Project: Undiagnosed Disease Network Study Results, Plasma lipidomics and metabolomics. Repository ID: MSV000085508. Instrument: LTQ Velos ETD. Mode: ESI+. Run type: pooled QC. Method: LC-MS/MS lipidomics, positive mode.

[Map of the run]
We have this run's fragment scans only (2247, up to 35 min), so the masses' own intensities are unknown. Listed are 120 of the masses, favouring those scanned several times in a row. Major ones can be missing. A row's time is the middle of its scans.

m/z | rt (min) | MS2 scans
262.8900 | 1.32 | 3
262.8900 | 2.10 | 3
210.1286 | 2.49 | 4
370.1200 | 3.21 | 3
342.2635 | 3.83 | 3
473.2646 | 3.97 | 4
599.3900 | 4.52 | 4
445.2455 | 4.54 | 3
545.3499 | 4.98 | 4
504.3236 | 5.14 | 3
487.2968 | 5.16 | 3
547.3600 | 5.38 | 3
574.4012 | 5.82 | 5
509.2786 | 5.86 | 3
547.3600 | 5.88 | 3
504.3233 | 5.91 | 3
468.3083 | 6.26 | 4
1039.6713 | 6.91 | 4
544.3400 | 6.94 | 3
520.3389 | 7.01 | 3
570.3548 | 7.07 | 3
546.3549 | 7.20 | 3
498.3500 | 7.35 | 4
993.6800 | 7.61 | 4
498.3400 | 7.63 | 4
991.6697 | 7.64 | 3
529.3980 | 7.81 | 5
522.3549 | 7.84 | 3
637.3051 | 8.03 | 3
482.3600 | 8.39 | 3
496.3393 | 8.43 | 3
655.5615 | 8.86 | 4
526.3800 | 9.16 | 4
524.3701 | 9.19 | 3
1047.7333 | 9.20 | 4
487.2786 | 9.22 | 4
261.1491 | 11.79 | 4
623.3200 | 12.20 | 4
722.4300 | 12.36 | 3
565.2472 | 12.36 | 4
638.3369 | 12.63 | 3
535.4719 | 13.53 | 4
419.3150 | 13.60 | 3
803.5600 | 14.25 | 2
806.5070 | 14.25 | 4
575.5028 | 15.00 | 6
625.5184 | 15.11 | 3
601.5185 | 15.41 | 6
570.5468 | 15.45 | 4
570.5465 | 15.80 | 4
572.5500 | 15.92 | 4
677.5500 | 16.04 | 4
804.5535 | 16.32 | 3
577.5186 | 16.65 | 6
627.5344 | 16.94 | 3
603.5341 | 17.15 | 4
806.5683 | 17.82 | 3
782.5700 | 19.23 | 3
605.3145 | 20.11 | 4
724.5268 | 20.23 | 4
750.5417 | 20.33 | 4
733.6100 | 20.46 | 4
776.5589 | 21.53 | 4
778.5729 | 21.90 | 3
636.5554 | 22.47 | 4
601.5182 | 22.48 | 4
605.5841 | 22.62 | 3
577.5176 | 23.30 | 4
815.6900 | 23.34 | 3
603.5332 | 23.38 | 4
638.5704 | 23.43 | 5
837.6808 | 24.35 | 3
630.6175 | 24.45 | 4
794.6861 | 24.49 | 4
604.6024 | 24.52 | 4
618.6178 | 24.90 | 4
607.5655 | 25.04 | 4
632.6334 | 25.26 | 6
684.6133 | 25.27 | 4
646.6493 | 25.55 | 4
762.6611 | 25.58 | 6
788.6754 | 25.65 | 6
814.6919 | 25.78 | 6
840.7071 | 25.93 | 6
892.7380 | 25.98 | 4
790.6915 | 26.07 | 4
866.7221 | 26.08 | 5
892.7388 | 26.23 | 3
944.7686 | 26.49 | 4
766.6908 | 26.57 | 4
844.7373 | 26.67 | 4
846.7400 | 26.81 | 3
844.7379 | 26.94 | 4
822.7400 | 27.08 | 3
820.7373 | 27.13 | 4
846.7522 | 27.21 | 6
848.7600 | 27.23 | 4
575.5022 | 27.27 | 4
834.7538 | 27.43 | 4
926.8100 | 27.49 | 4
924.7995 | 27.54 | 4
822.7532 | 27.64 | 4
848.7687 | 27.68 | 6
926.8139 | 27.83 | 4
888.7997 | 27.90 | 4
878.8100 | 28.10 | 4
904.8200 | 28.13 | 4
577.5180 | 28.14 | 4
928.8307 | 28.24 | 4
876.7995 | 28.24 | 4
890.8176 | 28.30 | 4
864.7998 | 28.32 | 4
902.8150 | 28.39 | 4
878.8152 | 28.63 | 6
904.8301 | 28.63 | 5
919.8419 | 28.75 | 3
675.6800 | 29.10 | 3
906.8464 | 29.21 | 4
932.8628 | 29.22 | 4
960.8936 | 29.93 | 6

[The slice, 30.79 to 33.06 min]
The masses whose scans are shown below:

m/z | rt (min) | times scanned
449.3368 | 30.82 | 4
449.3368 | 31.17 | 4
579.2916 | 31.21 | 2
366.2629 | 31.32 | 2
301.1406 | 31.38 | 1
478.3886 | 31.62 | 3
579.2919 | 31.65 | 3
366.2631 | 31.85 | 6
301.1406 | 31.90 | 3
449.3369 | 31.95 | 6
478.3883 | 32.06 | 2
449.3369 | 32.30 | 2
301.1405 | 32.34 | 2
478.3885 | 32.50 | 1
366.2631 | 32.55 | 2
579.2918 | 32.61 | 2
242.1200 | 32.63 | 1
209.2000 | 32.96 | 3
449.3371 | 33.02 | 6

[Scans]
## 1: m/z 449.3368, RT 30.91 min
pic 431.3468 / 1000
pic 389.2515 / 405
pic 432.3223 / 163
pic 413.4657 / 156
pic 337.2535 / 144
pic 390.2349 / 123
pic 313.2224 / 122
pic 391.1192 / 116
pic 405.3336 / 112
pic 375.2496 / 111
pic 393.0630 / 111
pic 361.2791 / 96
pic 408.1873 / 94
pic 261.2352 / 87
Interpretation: Tentative composition C26H45N2O4+. A better scan would help confirm this. Much of the strong signal is not assigned to this ion.

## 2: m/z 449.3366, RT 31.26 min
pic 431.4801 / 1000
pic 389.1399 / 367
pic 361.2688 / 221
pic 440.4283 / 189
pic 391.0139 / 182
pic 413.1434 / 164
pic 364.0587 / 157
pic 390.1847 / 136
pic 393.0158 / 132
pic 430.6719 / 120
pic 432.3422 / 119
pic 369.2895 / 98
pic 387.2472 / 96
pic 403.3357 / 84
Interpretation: Tentative composition C26H45N2O4+. A better scan would help confirm this. Much of the strong signal is not assigned to this ion.

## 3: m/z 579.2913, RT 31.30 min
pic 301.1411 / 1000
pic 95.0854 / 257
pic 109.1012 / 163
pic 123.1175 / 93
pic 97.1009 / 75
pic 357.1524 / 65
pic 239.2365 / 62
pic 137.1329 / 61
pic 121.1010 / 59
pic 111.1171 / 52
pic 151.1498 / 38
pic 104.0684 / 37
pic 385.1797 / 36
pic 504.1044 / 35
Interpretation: Tentative composition C32H44NaO8+.
Peak assignments: 95.0854 C7H11+; 97.1009 C7H13+; 109.1012 C8H13+; 111.1171 C8H15+; 121.1010 C9H13+; 123.1175 C9H15+; 137.1329 C10H17+; 239.2365 C16H31O+; 301.1411 C16H22NaO4+; 357.1524 C15H26NaO8+

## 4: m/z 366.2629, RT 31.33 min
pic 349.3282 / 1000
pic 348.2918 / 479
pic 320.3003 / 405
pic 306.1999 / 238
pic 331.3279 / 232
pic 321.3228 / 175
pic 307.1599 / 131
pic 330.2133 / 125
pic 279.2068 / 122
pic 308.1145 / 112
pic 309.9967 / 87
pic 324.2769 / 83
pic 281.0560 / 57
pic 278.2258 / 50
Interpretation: Tentative composition C21H36NO4+. Much of the strong signal is not assigned to this ion.

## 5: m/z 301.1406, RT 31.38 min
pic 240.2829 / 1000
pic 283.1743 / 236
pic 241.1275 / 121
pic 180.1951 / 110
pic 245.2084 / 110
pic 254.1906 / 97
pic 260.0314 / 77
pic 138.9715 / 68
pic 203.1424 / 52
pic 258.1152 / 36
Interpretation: Tentative composition C16H22NaO4+. Much of the strong signal is not assigned to this ion.

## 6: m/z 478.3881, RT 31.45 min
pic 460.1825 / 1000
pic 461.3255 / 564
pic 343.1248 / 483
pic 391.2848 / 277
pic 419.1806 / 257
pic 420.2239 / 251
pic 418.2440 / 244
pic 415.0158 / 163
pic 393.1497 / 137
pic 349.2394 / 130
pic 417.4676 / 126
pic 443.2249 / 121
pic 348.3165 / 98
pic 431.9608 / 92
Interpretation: Tentative composition C29H52NO4+. A better scan would help confirm this. Much of the strong signal is not assigned to this ion.

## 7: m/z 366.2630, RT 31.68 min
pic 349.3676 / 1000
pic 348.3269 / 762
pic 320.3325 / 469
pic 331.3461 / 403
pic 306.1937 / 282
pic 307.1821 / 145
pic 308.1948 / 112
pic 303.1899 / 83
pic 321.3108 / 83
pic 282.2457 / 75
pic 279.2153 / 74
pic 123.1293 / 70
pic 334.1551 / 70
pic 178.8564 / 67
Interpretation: Tentative composition C21H36NO4+. A better scan would help confirm this. Much of the strong signal is not assigned to this ion.

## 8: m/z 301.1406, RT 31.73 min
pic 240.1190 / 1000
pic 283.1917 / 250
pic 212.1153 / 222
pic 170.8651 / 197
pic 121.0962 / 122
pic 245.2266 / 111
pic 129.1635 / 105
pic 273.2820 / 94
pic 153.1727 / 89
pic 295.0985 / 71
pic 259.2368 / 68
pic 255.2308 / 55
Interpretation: Tentative composition C16H22NaO4+. A better scan would help confirm this. Much of the strong signal is not assigned to this ion.

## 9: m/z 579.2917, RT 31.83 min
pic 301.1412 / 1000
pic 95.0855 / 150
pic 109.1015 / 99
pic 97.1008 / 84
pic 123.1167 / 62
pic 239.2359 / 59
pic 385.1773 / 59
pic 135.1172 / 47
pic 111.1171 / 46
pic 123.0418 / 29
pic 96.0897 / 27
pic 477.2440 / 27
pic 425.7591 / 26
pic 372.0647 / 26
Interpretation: Tentative composition C32H44NaO8+.
Peak assignments: 95.0855 C7H11+; 97.1008 C7H13+; 109.1015 C8H13+; 111.1171 C8H15+; 123.1167 C9H15+; 135.1172 C10H15+; 301.1412 C16H22NaO4+; 385.1773 C24H26NaO3+ (loss of C8H18O5)

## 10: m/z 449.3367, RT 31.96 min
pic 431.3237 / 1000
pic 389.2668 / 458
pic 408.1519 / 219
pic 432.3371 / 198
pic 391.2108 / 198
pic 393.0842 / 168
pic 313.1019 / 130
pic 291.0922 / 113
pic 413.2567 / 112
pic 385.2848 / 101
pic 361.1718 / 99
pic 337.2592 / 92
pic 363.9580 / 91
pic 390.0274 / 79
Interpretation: Tentative composition C26H45N2O4+.

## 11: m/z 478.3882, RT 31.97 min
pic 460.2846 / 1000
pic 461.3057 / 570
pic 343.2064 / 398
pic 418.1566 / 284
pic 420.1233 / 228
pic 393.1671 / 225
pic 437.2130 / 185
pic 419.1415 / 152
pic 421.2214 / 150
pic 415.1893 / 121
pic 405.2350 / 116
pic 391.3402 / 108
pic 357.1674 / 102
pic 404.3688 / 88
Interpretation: Tentative composition C29H52NO4+. Much of the strong signal is not assigned to this ion.

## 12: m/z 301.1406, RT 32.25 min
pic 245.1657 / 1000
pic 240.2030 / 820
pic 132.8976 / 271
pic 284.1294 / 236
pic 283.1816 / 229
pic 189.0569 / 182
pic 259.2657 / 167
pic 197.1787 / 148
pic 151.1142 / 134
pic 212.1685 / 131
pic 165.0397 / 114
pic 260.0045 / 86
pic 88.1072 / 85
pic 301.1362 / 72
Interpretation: Tentative composition C16H22NaO4+. A better scan would help confirm this. Much of the strong signal is not assigned to this ion.

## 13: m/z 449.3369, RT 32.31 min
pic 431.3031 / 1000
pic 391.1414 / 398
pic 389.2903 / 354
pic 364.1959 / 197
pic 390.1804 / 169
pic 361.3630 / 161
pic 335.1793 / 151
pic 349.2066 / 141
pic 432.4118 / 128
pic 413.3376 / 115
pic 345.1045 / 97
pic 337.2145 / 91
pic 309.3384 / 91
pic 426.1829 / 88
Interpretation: Tentative composition C26H45N2O4+.

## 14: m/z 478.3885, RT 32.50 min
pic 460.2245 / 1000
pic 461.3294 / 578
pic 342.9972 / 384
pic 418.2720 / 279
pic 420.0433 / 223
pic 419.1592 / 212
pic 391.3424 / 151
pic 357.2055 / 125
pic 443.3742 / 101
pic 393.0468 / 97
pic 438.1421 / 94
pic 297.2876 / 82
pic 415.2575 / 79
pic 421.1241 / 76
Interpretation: Tentative composition C29H52NO4+. A better scan would help confirm this. Much of the strong signal is not assigned to this ion.

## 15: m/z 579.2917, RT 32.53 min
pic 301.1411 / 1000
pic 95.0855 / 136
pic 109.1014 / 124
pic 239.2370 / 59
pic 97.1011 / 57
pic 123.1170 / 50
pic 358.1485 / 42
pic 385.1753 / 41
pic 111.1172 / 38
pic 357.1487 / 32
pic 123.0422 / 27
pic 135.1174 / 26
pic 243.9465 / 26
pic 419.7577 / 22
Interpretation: Tentative composition C32H44NaO8+.
Peak assignments: 95.0855 C7H11+; 97.1011 C7H13+; 109.1014 C8H13+; 123.1170 C9H15+; 239.2370 C16H31O+; 301.1411 C16H22NaO4+

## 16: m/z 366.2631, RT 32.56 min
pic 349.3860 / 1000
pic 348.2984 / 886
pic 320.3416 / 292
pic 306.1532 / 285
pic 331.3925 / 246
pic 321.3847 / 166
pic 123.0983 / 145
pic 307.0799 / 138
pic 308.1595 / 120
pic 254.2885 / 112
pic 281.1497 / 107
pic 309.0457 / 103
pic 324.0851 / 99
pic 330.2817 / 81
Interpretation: Tentative composition C21H36NO4+. Much of the strong signal is not assigned to this ion.

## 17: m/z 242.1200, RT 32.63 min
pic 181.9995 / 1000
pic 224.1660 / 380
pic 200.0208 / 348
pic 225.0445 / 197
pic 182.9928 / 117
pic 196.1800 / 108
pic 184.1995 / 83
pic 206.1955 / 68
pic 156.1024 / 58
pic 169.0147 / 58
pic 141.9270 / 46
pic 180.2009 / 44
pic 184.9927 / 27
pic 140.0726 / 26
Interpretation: Tentative composition C12H20NO2S+. A better scan would help confirm this. Much of the strong signal is not assigned to this ion.

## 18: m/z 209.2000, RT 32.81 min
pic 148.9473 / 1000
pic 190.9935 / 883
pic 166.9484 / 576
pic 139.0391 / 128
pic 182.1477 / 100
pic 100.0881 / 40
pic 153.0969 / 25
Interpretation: Likely siloxane background ion. A better scan would help confirm this.

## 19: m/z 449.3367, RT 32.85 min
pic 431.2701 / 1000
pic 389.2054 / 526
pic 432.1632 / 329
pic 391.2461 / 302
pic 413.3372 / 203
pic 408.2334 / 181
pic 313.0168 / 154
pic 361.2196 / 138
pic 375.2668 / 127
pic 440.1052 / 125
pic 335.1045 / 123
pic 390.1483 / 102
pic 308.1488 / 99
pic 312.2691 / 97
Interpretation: Tentative composition C26H45N2O4+. A better scan would help confirm this. Much of the strong signal is not assigned to this ion.

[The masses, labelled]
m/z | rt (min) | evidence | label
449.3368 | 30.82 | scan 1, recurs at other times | tentatively C26H45N2O4+ (the spectrum may be mixed) (perhaps background, or a peak's tail)
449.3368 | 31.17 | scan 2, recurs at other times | tentatively C26H45N2O4+ (the spectrum may be mixed) (perhaps background, or a peak's tail)
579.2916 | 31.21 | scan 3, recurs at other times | tentatively C32H44NaO8+ (perhaps background, or a peak's tail)
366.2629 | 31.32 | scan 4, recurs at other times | tentatively C21H36NO4+ (the spectrum may be mixed) (perhaps background, or a peak's tail)
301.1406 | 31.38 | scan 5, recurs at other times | tentatively C16H22NaO4+ (the spectrum may be mixed) (perhaps background, or a peak's tail)
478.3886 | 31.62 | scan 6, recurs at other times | tentatively C29H52NO4+ (the spectrum may be mixed) (perhaps background, or a peak's tail)
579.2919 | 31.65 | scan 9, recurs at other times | tentatively C32H44NaO8+ (perhaps background, or a peak's tail)
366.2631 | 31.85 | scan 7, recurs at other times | tentatively C21H36NO4+ (the spectrum may be mixed) (perhaps background, or a peak's tail)
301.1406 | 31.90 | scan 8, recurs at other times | tentatively C16H22NaO4+ (the spectrum may be mixed) (perhaps background, or a peak's tail)
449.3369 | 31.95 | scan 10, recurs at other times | tentatively C26H45N2O4+ (perhaps background, or a peak's tail)
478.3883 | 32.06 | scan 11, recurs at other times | tentatively C29H52NO4+ (the spectrum may be mixed) (perhaps background, or a peak's tail)
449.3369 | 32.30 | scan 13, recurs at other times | tentatively C26H45N2O4+ (perhaps background, or a peak's tail)
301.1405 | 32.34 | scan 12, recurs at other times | tentatively C16H22NaO4+ (the spectrum may be mixed) (perhaps background, or a peak's tail)
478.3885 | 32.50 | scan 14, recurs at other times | tentatively C29H52NO4+ (the spectrum may be mixed) (perhaps background, or a peak's tail)
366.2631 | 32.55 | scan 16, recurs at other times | tentatively C21H36NO4+ (the spectrum may be mixed) (perhaps background, or a peak's tail)
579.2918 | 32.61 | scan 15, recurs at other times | tentatively C32H44NaO8+ (perhaps background, or a peak's tail)
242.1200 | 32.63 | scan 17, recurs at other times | tentatively C12H20NO2S+ (the spectrum may be mixed) (perhaps background, or a peak's tail)
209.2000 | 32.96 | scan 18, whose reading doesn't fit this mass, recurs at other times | no label (perhaps background, or a peak's tail)
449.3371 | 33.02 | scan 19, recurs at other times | tentatively C26H45N2O4+ (the spectrum may be mixed) (perhaps background, or a peak's tail)